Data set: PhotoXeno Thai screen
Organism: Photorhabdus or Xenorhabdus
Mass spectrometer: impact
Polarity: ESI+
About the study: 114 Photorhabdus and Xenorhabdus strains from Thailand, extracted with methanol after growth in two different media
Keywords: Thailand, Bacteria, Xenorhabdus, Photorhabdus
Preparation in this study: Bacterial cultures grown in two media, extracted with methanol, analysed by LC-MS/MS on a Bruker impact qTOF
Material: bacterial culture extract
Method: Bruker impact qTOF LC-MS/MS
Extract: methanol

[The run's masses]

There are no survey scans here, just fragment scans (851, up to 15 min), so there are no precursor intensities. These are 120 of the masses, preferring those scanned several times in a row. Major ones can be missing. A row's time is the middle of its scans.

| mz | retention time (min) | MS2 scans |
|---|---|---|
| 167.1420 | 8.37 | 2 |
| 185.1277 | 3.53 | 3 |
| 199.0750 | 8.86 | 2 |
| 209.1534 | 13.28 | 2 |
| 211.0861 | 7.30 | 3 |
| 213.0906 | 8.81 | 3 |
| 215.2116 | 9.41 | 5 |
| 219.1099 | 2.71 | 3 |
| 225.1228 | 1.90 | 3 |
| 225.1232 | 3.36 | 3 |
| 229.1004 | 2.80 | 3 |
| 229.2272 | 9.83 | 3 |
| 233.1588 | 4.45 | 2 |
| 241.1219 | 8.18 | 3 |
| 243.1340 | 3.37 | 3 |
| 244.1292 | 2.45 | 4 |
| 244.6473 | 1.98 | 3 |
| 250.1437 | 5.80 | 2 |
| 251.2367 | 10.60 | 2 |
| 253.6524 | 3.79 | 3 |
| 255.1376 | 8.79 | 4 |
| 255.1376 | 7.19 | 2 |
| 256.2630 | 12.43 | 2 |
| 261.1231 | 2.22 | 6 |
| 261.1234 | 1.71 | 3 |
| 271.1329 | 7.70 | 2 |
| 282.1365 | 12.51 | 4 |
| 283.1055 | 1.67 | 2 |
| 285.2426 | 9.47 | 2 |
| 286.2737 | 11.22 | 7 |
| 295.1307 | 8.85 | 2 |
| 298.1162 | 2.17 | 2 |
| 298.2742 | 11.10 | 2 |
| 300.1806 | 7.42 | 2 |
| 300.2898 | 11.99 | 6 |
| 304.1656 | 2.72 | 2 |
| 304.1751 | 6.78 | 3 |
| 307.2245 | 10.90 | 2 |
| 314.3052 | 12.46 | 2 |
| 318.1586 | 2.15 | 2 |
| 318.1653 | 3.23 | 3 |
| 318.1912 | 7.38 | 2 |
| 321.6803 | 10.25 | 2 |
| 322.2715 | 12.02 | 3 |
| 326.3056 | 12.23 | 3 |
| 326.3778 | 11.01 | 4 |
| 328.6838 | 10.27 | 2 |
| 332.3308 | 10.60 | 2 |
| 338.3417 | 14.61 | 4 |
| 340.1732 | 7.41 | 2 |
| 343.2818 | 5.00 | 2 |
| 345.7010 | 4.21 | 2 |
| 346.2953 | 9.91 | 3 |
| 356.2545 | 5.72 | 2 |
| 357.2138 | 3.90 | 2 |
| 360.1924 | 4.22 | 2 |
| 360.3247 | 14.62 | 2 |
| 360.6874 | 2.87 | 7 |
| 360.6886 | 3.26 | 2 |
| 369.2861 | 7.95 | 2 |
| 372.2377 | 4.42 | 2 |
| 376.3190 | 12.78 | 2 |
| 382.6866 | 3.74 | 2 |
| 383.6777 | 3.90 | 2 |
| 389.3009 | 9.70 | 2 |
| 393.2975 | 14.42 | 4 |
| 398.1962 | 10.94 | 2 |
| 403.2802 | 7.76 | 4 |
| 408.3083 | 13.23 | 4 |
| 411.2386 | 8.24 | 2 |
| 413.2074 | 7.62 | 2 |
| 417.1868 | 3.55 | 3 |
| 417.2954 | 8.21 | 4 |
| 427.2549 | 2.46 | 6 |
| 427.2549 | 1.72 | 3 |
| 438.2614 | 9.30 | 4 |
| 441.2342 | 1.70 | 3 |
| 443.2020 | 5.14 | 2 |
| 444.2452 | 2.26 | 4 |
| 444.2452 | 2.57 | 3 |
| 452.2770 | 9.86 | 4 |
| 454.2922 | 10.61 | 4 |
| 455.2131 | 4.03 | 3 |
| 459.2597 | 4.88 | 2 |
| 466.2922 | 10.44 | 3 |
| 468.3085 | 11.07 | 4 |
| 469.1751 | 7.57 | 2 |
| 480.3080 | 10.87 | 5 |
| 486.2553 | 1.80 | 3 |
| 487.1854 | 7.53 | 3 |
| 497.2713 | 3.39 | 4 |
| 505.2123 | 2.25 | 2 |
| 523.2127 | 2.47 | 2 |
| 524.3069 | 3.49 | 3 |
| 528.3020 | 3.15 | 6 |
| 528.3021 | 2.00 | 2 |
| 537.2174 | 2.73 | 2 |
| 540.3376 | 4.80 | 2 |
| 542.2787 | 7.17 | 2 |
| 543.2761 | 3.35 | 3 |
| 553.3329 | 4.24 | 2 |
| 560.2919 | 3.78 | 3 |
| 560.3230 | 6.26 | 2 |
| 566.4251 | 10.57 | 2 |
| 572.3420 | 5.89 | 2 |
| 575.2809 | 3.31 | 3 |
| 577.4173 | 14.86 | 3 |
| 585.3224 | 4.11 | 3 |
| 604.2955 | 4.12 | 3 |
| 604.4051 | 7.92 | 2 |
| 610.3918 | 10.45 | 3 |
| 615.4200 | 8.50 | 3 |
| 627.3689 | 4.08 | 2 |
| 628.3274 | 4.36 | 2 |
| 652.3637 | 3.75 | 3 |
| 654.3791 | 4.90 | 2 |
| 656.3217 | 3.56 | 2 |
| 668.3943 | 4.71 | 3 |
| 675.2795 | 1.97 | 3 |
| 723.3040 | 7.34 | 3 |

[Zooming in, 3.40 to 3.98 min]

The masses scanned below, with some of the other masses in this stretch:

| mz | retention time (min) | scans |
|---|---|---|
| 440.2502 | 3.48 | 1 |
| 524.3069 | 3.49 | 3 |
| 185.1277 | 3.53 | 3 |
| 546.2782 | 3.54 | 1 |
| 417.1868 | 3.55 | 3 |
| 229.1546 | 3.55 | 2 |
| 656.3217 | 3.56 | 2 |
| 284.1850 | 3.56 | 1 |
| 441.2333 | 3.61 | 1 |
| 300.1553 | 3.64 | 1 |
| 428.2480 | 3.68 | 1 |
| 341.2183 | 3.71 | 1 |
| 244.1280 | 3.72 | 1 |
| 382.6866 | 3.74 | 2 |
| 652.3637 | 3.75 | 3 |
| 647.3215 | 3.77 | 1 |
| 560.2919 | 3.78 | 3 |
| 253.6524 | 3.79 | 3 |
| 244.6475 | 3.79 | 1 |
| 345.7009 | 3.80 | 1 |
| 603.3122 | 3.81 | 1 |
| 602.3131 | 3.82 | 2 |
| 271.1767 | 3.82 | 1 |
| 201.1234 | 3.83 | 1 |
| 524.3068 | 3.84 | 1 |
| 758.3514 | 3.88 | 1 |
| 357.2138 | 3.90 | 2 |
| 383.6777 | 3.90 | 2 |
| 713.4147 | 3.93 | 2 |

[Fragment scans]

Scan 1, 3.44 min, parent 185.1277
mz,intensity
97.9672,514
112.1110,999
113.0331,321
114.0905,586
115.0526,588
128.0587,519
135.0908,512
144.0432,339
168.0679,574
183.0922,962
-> Ion formula probably C9H17N2O2+. This scan alone may not settle the call. Much of the strong signal is not assigned to this ion.

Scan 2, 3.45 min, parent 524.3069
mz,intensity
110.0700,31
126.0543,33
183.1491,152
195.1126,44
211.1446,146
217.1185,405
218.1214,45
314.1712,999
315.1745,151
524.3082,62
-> C25H42N5O7+; most likely C25H41N5O7 as [M+H]+. No structure assigned. Estimated probability 0.98. Likely class: Polypeptides.
Fragment ions:
  183.1491: C10H19N2O+
  195.1126: C10H15N2O2+
  524.3082: C25H42N5O7+ (precursor)
Ranked candidates for C25H41N5O7 [M+H]+:
  CCC(C)C(NC(=O)C1CCCN1)C(=O)N1CCCC1C(=O)N1CCCC1C(=O)NC(C(=O)O)C(C)O (in silico), p=0.16
  CC(C)CC(NC(=O)C1CCCN1)C(=O)N1CCCC1C(=O)N1CCCC1C(=O)NC(C(=O)O)C(C)O (in silico), p=0.08
  other, p=0.76

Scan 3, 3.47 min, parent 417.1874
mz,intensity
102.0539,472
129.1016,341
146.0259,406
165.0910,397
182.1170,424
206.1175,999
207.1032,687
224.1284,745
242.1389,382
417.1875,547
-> Ion formula probably C18H29N2O9+. This scan alone may not settle the call. Estimated probability 0.66.
Fragment ions:
  102.0539: C4H8NO2+
  129.1016: C6H13N2O+
  165.0910: C10H13O2+
  182.1170: C10H16NO2+
  206.1175: C12H16NO2+
  224.1284: C12H18NO3+ (loss of C6H11NO6)
  242.1389: C12H20NO4+ (loss of C6H9NO5)
  417.1875: C18H29N2O9+ (precursor)

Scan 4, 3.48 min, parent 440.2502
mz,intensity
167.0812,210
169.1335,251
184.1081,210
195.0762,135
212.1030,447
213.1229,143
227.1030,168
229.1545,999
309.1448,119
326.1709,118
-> C20H34N5O6+; most likely C20H33N5O6 as [M+H]+. No structure assigned. Estimated probability 0.99.
Fragment ions:
  167.0812: C8H11N2O2+
  169.1335: C9H17N2O+
  195.0762: C9H11N2O3+
  213.1229: C10H17N2O3+
  326.1709: C15H24N3O5+ (loss of C5H10N2O)

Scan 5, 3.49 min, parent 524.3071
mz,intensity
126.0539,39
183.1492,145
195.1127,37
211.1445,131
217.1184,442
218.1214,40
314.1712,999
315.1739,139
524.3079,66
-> C25H42N5O7+; most likely C25H41N5O7 as [M+H]+. No structure assigned. Estimated probability 0.99. Likely class: Polypeptides.
Fragment ions:
  183.1492: C10H19N2O+
  524.3079: C25H42N5O7+ (precursor)
Ranked candidates for C25H41N5O7 [M+H]+:
  CCC(C)C(NC(=O)C1CCCN1)C(=O)N1CCCC1C(=O)N1CCCC1C(=O)NC(C(=O)O)C(C)O (in silico), p=0.16
  CC(C)CC(NC(=O)C1CCCN1)C(=O)N1CCCC1C(=O)N1CCCC1C(=O)NC(C(=O)O)C(C)O (in silico), p=0.08
  other, p=0.76

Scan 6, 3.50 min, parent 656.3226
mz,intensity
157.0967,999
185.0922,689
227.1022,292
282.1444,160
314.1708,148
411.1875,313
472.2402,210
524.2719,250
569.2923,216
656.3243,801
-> [M+H]+ of C28H45N7O11; a weak lead is CCC(C)C(NC(=O)C(CCC(=O)O)NC(=O)C1CCCN1C(=O)C1CCCN1C(=O)C(N)CO)C(=O)NC(CC(N)=O)C(=O)O or something close to it. Estimated probability 0.51.
Fragment ions:
  157.0967: C7H13N2O2+
  185.0922: C8H13N2O3+
  569.2923: C25H41N6O9+ (loss of C3H5NO2)
  656.3243: C28H46N7O11+ (precursor)
Ranked candidates for C28H45N7O11 [M+H]+:
  CCC(C)C(NC(=O)C(CCC(=O)O)NC(=O)C1CCCN1C(=O)C1CCCN1C(=O)C(N)CO)C(=O)NC(CC(N)=O)C(=O)O, p=0.28
  other, p=0.72

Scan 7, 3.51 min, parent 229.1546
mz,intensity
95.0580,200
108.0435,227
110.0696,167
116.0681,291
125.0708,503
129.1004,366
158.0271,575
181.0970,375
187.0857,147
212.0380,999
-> Ion formula probably C11H21N2O3+. This scan alone may not settle the call. Estimated probability 0.75.
Fragment ions:
  95.0580: C5H7N2+ (loss of C6H14O3)
  108.0435: C6H6NO+
  116.0681: C5H10NO2+ (loss of C6H11NO)
  125.0708: C6H9N2O+ (loss of C5H12O2)
  129.1004: C6H13N2O+ (loss of C5H8O2)
  181.0970: C9H13N2O2+

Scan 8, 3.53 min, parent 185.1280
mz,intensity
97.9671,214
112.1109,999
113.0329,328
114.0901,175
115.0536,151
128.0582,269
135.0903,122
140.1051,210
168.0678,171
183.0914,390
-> Ion formula probably C9H17N2O2+. Estimated probability 0.51.
Fragment ions:
  112.1109: C7H14N+ (loss of C2H3NO2)
  113.0329: C4H5N2O2+ (loss of C5H12)
  114.0901: C6H12NO+ (loss of C3H5NO)
  135.0903: C8H11N2+
  140.1051: C8H14NO+ (loss of CH3NO)

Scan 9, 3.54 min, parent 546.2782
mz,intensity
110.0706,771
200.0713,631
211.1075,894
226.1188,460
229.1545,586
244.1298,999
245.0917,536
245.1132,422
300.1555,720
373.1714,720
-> C23H40N5O10+; most likely C23H39N5O10 as [M+H]+. No structure assigned. This scan alone may not settle the call. Estimated probability 0.81.
Fragment ions:
  110.0706: C5H8N3+
  200.0713: C12H10NO2+
  211.1075: C10H15N2O3+

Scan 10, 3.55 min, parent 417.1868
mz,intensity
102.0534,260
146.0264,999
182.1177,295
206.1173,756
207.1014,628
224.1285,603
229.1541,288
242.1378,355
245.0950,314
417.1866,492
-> Ion formula probably C18H29N2O9+. This scan alone may not settle the call. Estimated probability 0.74.
Fragment ions:
  102.0534: C4H8NO2+
  182.1177: C10H16NO2+
  206.1173: C12H16NO2+
  207.1014: C12H15O3+
  229.1541: C11H21N2O3+ (loss of C7H8O6)
  242.1378: C12H20NO4+ (loss of C6H9NO5)
  245.0950: C6H17N2O8+ (loss of C12H12O)
  417.1866: C18H29N2O9+ (precursor)

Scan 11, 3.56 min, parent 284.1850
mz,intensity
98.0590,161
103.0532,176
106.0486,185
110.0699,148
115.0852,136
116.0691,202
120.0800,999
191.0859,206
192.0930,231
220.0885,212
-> By mass alone: 116.0691 C5H10NO2+, 106.0486 C3H8NO3+. Ranked ion formulas (unconfirmed): C15H26NO4+ 0.31. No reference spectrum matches.

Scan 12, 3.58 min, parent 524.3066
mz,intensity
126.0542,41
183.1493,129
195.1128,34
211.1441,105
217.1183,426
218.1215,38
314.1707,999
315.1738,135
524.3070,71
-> C25H42N5O7+; most likely C25H41N5O7 as [M+H]+. No structure assigned. Estimated probability 0.99.
Fragment ions:
  126.0542: C6H8NO2+
  183.1493: C10H19N2O+
  524.3070: C25H42N5O7+ (precursor)
Ranked candidates for C25H41N5O7 [M+H]+:
  CCC(C)C(NC(=O)C1CCCN1)C(=O)N1CCCC1C(=O)N1CCCC1C(=O)NC(C(=O)O)C(C)O (in silico), p=0.16
  CC(C)CC(NC(=O)C1CCCN1)C(=O)N1CCCC1C(=O)N1CCCC1C(=O)NC(C(=O)O)C(C)O (in silico), p=0.08
  other, p=0.76

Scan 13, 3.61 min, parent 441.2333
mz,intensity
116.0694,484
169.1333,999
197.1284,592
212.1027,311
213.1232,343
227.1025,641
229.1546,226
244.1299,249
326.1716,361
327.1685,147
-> C20H33N4O7+; most likely C20H32N4O7 as [M+H]+. No structure assigned. Estimated probability 0.95.
Fragment ions:
  116.0694: C5H10NO2+
  169.1333: C9H17N2O+
  197.1284: C10H17N2O2+
  213.1232: C10H17N2O3+
  327.1685: C19H23N2O3+
Ranked candidates for C20H32N4O7 [M+H]+:
  CC(C)C(NC(=O)C1CCCN1)C(=O)NC(CCC(=O)O)C(=O)N1CCCC1C(=O)O (in silico), p=0.14
  other, p=0.86

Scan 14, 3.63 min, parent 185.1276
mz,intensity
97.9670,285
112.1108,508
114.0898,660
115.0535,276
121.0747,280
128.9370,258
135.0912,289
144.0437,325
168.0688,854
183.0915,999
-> Ion formula probably C9H17N2O2+. Much of the strong signal is not assigned to this ion.

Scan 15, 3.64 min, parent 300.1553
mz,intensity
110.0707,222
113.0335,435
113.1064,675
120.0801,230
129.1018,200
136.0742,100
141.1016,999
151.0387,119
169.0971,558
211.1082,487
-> By mass alone: 113.1064 C6H13N2+. No formula scored well. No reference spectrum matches.

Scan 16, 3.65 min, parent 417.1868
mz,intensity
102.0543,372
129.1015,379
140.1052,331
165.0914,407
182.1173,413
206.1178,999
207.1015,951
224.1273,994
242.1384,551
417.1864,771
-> Ion formula probably C18H29N2O9+. This scan alone may not settle the call. Estimated probability 0.73.
Fragment ions:
  102.0543: C4H8NO2+
  129.1015: C6H13N2O+
  140.1052: C8H14NO+
  165.0914: C10H13O2+
  182.1173: C10H16NO2+
  206.1178: C12H16NO2+
  207.1015: C12H15O3+
  224.1273: C12H18NO3+ (loss of C6H11NO6)
  242.1384: C12H20NO4+ (loss of C6H9NO5)
  417.1864: C18H29N2O9+ (precursor)

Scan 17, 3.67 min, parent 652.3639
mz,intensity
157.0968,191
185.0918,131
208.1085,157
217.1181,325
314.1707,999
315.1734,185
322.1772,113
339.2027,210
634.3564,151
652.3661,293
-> C30H50N7O9+; most likely C30H49N7O9 as [M+H]+. No structure assigned. Estimated probability 0.98. Likely class: Polypeptides.
Fragment ions:
  157.0968: C7H13N2O2+
  185.0918: C8H13N2O3+
  634.3564: C30H48N7O8+ (loss of H2O)
  652.3661: C30H50N7O9+ (precursor)

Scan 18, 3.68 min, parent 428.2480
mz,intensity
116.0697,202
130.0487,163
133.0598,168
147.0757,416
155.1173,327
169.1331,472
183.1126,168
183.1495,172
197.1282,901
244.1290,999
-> C19H34N5O6+; most likely C19H33N5O6 as [M+H]+. No structure assigned. Estimated probability 0.78.
Fragment ions:
  116.0697: C5H10NO2+
  130.0487: C5H8NO3+
  133.0598: C4H9N2O3+
  147.0757: C5H11N2O3+
  155.1173: C8H15N2O+
  169.1331: C9H17N2O+
  183.1126: C9H15N2O2+
  183.1495: C10H19N2O+
  197.1282: C10H17N2O2+
  244.1290: C10H18N3O4+ (loss of C9H16N2O2)

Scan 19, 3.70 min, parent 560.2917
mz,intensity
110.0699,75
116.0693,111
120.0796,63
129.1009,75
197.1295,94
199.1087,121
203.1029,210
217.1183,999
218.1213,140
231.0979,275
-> C24H42N5O10+; most likely C24H41N5O10 as [M+H]+. No structure assigned. Estimated probability 0.91. Likely class: Polypeptides. This scan alone may not settle the call.
Fragment ions:
  110.0699: C5H8N3+
  116.0693: C5H10NO2+
  129.1009: C6H13N2O+
  197.1295: C15H17+
Ranked candidates for C24H41N5O10 [M+H]+:
  CCC(C)C(NC(=O)C(CCC(=O)O)NC(=O)C(N)C(C)O)C(=O)N1CCCC1C(=O)NC(C(=O)O)C(C)O (in silico), p=0.11
  CC(C)CC(NC(=O)C(CCC(=O)O)NC(=O)C(N)C(C)O)C(=O)N1CCCC1C(=O)NC(C(=O)O)C(C)O (in silico), p=0.07
  other, p=0.82

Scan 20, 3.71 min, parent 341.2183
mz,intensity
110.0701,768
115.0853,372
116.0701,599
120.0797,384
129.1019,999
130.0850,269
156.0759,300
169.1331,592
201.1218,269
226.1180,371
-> Ion formula probably C16H29N4O4+. Estimated probability 0.56.
Fragment ions:
  110.0701: C5H8N3+
  115.0853: C5H11N2O+
  116.0701: C5H10NO2+
  129.1019: C6H13N2O+
  130.0850: C6H12NO2+
  156.0759: C6H10N3O2+ (loss of C10H19NO2)
  169.1331: C9H17N2O+ (loss of C7H12N2O3)
  201.1218: C9H17N2O3+ (loss of C7H12N2O)
  226.1180: C10H16N3O3+ (loss of C6H13NO)
Ranked candidates for C16H28N4O4 [M+H]+:
  Pro-Lys-Pro, NCCCCC(NC(=O)C1CCCN1)C(=O)N1CCCC1C(=O)O, p=0.20
  prolylprolyllysine, NCCCCC(NC(=O)C1CCCN1C(=O)C1CCCN1)C(=O)O, p=0.04
  other, p=0.76

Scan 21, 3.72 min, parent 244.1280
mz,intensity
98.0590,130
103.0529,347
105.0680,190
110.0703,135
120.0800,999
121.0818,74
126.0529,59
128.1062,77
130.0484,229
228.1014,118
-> Ion formula probably C10H18N3O4+. Estimated probability 0.63.
Fragment ions:
  98.0590: C5H8NO+ (loss of C5H10N2O3)
  103.0529: C8H7+
  105.0680: C8H9+ (loss of C2H9N3O4)
  110.0703: C5H8N3+ (loss of C5H10O4)
  126.0529: C6H8NO2+ (loss of C4H10N2O2)
  128.1062: C7H14NO+ (loss of C3H4N2O3)
  130.0484: C5H8NO3+ (loss of C5H10N2O)

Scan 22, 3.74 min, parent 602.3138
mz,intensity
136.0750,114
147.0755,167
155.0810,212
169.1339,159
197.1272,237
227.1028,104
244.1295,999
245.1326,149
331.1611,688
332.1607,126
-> No formula scored well. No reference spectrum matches.

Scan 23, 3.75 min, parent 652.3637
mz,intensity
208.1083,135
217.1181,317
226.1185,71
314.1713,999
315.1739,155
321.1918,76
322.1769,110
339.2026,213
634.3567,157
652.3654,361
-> C30H50N7O9+; most likely C30H49N7O9 as [M+H]+. No structure assigned. Estimated probability 0.95.
Fragment ions:
  634.3567: C30H48N7O8+ (loss of H2O)
  652.3654: C30H50N7O9+ (precursor)
Ranked candidates for C30H49N7O9 [M+H]+:
  CC(C)CC(NC(=O)C1CCCN1C(=O)C(N)CCC(N)=O)C(=O)N1CCCC1C(=O)N1CCCC1C(=O)NC(C(=O)O)C(C)O (in silico), p=0.16
  other, p=0.84

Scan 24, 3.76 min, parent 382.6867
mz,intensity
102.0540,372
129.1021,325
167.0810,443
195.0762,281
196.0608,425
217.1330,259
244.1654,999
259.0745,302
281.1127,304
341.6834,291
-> By mass alone: 102.0540 C4H8NO2+. No formula scored well. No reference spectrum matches.

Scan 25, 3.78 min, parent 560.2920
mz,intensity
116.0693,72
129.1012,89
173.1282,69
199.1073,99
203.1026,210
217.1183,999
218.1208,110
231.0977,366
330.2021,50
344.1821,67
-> C24H42N5O10+; most likely C24H41N5O10 as [M+H]+. No structure assigned. Estimated probability 0.95. Likely class: Polypeptides.
Fragment ions:
  116.0693: C5H10NO2+
  129.1012: C6H13N2O+
  173.1282: C8H17N2O2+
  199.1073: C9H15N2O3+
  203.1026: C8H15N2O4+
  344.1821: C15H26N3O6+
Ranked candidates for C24H41N5O10 [M+H]+:
  CCC(C)C(NC(=O)C(CCC(=O)O)NC(=O)C(N)C(C)O)C(=O)N1CCCC1C(=O)NC(C(=O)O)C(C)O (in silico), p=0.12
  CC(C)CC(NC(=O)C(CCC(=O)O)NC(=O)C(N)C(C)O)C(=O)N1CCCC1C(=O)NC(C(=O)O)C(C)O (in silico), p=0.07
  other, p=0.81

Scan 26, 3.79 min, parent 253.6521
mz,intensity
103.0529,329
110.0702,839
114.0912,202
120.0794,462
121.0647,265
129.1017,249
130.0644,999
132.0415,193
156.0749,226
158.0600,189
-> No formula scored well. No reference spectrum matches.

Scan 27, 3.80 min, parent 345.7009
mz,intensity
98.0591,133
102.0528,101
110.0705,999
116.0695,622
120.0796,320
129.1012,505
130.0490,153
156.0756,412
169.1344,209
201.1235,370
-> By mass alone: 116.0695 C5H10NO2+, 102.0528 C4H8NO2+. No formula scored well. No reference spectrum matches.

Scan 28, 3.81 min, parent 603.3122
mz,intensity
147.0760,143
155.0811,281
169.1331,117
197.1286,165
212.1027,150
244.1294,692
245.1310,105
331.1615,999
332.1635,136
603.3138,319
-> C29H43N6O8+; most likely C29H42N6O8 as [M+H]+. No structure assigned. Estimated probability 0.90.
Fragment ions:
  147.0760: C5H11N2O3+
  155.0811: C7H11N2O2+
  169.1331: C9H17N2O+
  197.1286: C10H17N2O2+
  212.1027: C9H14N3O3+
  603.3138: C29H43N6O8+ (precursor)
Ranked candidates for C29H42N6O8 [M+H]+:
  CC(C)C(N)C(=O)N1CCCC1C(=O)NC(Cc1ccc(O)cc1)C(=O)N1CCCC1C(=O)NC(CCC(N)=O)C(=O)O, p=0.43
  other, p=0.57

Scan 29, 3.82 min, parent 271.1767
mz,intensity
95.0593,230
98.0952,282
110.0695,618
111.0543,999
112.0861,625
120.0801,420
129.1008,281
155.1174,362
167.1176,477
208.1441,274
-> By mass alone: 98.0952 C6H12N+. No formula scored well. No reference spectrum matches.

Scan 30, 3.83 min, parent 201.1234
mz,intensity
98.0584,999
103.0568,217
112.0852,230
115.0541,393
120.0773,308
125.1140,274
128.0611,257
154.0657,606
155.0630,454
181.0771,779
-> No formula scored well. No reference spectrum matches.

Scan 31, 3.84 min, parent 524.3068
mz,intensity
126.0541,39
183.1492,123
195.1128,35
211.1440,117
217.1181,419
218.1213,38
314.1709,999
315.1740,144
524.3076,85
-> C25H42N5O7+; most likely C25H41N5O7 as [M+H]+. No structure assigned. Estimated probability 0.99. Likely class: Polypeptides.
Fragment ions:
  183.1492: C10H19N2O+
  524.3076: C25H42N5O7+ (precursor)
Ranked candidates for C25H41N5O7 [M+H]+:
  CCC(C)C(NC(=O)C1CCCN1)C(=O)N1CCCC1C(=O)N1CCCC1C(=O)NC(C(=O)O)C(C)O (in silico), p=0.16
  CC(C)CC(NC(=O)C1CCCN1)C(=O)N1CCCC1C(=O)N1CCCC1C(=O)NC(C(=O)O)C(C)O (in silico), p=0.08
  other, p=0.76

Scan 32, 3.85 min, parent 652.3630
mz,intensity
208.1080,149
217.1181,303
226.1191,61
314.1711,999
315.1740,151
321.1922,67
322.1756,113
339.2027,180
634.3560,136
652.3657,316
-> C30H50N7O9+; most likely C30H49N7O9 as [M+H]+. No structure assigned. Estimated probability 0.96. Likely class: Polypeptides.
Fragment ions:
  634.3560: C30H48N7O8+ (loss of H2O)
  652.3657: C30H50N7O9+ (precursor)
Ranked candidates for C30H49N7O9 [M+H]+:
  CC(C)CC(NC(=O)C1CCCN1C(=O)C(N)CCC(N)=O)C(=O)N1CCCC1C(=O)N1CCCC1C(=O)NC(C(=O)O)C(C)O (in silico), p=0.16
  other, p=0.84

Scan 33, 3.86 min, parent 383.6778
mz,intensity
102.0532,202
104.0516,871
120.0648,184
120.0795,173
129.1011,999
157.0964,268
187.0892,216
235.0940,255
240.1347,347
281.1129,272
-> By mass alone: 102.0532 C4H8NO2+. No formula scored well. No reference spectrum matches.

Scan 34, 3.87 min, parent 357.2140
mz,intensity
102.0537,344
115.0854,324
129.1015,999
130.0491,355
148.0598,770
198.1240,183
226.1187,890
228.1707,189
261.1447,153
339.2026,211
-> C16H29N4O5+; most likely C16H28N4O5 as [M+H]+. No structure assigned. Estimated probability 0.91.
Fragment ions:
  102.0537: C4H8NO2+
  115.0854: C5H11N2O+
  129.1015: C6H13N2O+
  130.0491: C5H8NO3+
  148.0598: C5H10NO4+
  228.1707: C11H22N3O2+ (loss of C5H7NO3)
  261.1447: C11H21N2O5+ (loss of C5H8N2)
  339.2026: C16H27N4O4+ (loss of H2O)
Ranked candidates for C16H28N4O5 [M+H]+:
  Pro-Gln-Ile, CCC(C)C(NC(=O)C(CCC(N)=O)NC(=O)C1CCCN1)C(=O)O, p=0.17
  other, p=0.83

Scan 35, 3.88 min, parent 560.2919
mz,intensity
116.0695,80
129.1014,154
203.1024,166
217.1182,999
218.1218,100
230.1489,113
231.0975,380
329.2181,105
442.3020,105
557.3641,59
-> C24H42N5O10+; most likely C24H41N5O10 as [M+H]+. No structure assigned. Estimated probability 0.92. Likely class: Polypeptides.
Fragment ions:
  116.0695: C5H10NO2+
  129.1014: C6H13N2O+
  203.1024: C8H15N2O4+
  230.1489: C10H20N3O3+
  442.3020: C21H40N5O5+ (loss of C3H2O5)

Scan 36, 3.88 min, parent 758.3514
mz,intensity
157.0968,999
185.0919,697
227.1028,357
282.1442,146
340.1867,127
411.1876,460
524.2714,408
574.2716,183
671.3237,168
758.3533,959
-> Ion formula probably C32H52N7O14+. Estimated probability 0.68.
Fragment ions:
  157.0968: C7H13N2O2+
  185.0919: C8H13N2O3+
  671.3237: C29H47N6O12+ (loss of C3H5NO2)
  758.3533: C32H52N7O14+ (precursor)

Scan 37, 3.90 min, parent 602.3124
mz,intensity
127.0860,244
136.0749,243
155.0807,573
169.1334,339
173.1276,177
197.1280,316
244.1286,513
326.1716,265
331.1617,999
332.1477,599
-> No formula scored well. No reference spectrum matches.

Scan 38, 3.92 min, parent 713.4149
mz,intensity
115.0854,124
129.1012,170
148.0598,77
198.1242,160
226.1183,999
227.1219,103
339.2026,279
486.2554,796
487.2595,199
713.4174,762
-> C32H57N8O10+; most likely C32H56N8O10 as [M+H]+. No structure assigned. Estimated probability 0.97.
Fragment ions:
  115.0854: C5H11N2O+
  129.1012: C6H13N2O+
  486.2554: C21H36N5O8+
  713.4174: C32H57N8O10+ (precursor)
Ranked candidates for C32H56N8O10 [M+H]+:
  CC(C)CC(NC(=O)C(CCC(N)=O)NC(=O)C1CCCN1C(=O)C(NC(=O)C(N)CCCCN)C(C)C)C(=O)NC(CCC(=O)O)C(=O)O (in silico), p=0.08
  CCC(C)C(NC(=O)C(CCC(N)=O)NC(=O)C1CCCN1C(=O)C(NC(=O)C(N)CCCCN)C(C)C)C(=O)NC(CCC(=O)O)C(=O)O (in silico), p=0.03
  other, p=0.89

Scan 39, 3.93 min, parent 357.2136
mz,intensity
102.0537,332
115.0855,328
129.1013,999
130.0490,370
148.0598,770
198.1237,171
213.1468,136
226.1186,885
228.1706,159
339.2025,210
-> C16H29N4O5+; most likely C16H28N4O5 as [M+H]+. No structure assigned. Estimated probability 0.91.
Fragment ions:
  102.0537: C4H8NO2+
  115.0855: C5H11N2O+
  129.1013: C6H13N2O+
  130.0490: C5H8NO3+
  148.0598: C5H10NO4+
  213.1468: C12H21O3+ (loss of C4H8N4O2)
  228.1706: C11H22N3O2+ (loss of C5H7NO3)
  339.2025: C16H27N4O4+ (loss of H2O)
Ranked candidates for C16H28N4O5 [M+H]+:
  Pro-Gln-Ile, CCC(C)C(NC(=O)C(CCC(N)=O)NC(=O)C1CCCN1)C(=O)O, p=0.17
  other, p=0.83

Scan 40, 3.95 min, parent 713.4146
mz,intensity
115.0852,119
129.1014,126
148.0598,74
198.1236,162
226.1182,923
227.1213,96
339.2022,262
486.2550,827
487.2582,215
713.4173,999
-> C32H57N8O10+; most likely C32H56N8O10 as [M+H]+. No structure assigned. Estimated probability 0.98. Likely class: Carboxylic acids and derivatives.
Fragment ions:
  115.0852: C5H11N2O+
  129.1014: C6H13N2O+
  226.1182: C10H16N3O3+
  486.2550: C21H36N5O8+
  713.4173: C32H57N8O10+ (precursor)
Ranked candidates for C32H56N8O10 [M+H]+:
  CC(C)CC(NC(=O)C(CCC(N)=O)NC(=O)C1CCCN1C(=O)C(NC(=O)C(N)CCCCN)C(C)C)C(=O)NC(CCC(=O)O)C(=O)O (in silico), p=0.08
  CCC(C)C(NC(=O)C(CCC(N)=O)NC(=O)C1CCCN1C(=O)C(NC(=O)C(N)CCCCN)C(C)C)C(=O)NC(CCC(=O)O)C(=O)O (in silico), p=0.03
  other, p=0.89

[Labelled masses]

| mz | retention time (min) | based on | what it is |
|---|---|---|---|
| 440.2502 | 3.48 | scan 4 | probably C20H33N5O6 [M+H]+ |
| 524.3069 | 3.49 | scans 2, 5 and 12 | probably C25H41N5O7 [M+H]+ |
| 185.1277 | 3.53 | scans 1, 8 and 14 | tentatively C9H17N2O2+ (the spectrum may be mixed) |
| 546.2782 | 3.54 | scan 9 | probably C23H39N5O10 [M+H]+ |
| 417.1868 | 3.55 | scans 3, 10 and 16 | tentatively C18H29N2O9+ |
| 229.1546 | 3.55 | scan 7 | tentatively C11H21N2O3+ |
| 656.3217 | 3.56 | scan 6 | tentatively CCC(C)C(NC(=O)C(CCC(=O)O)NC(=O)C1CCCN1C(=O)C1CCCN1C(=O)C(N)CO)C(=O)NC(CC(N)=O)C(=O)O or an isomer, C28H45N7O11 [M+H]+ |
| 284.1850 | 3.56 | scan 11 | no label |
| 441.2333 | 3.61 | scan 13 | probably C20H32N4O7 [M+H]+ |
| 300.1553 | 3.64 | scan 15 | no label |
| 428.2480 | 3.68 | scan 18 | probably C19H33N5O6 [M+H]+ |
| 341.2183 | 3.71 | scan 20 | tentatively C16H29N4O4+ |
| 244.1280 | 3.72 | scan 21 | tentatively C10H18N3O4+ |
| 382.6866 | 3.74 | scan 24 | no label |
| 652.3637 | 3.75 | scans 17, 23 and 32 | probably C30H49N7O9 [M+H]+ |
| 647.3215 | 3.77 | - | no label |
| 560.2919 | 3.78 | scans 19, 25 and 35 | probably C24H41N5O10 [M+H]+ |
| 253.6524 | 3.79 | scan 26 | no label |
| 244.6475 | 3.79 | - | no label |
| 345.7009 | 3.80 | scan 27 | no label |
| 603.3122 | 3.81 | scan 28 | probably C29H42N6O8 [M+H]+ |
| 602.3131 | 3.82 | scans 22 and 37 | no label |
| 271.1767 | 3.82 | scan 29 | no label |
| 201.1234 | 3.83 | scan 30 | no label |
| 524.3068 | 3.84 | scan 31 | probably C25H41N5O7 [M+H]+ |
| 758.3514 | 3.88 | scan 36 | tentatively C32H52N7O14+ |
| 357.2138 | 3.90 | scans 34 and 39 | probably C16H28N4O5 [M+H]+ |
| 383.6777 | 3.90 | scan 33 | no label |
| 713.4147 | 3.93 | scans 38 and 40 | probably C32H56N8O10 [M+H]+ |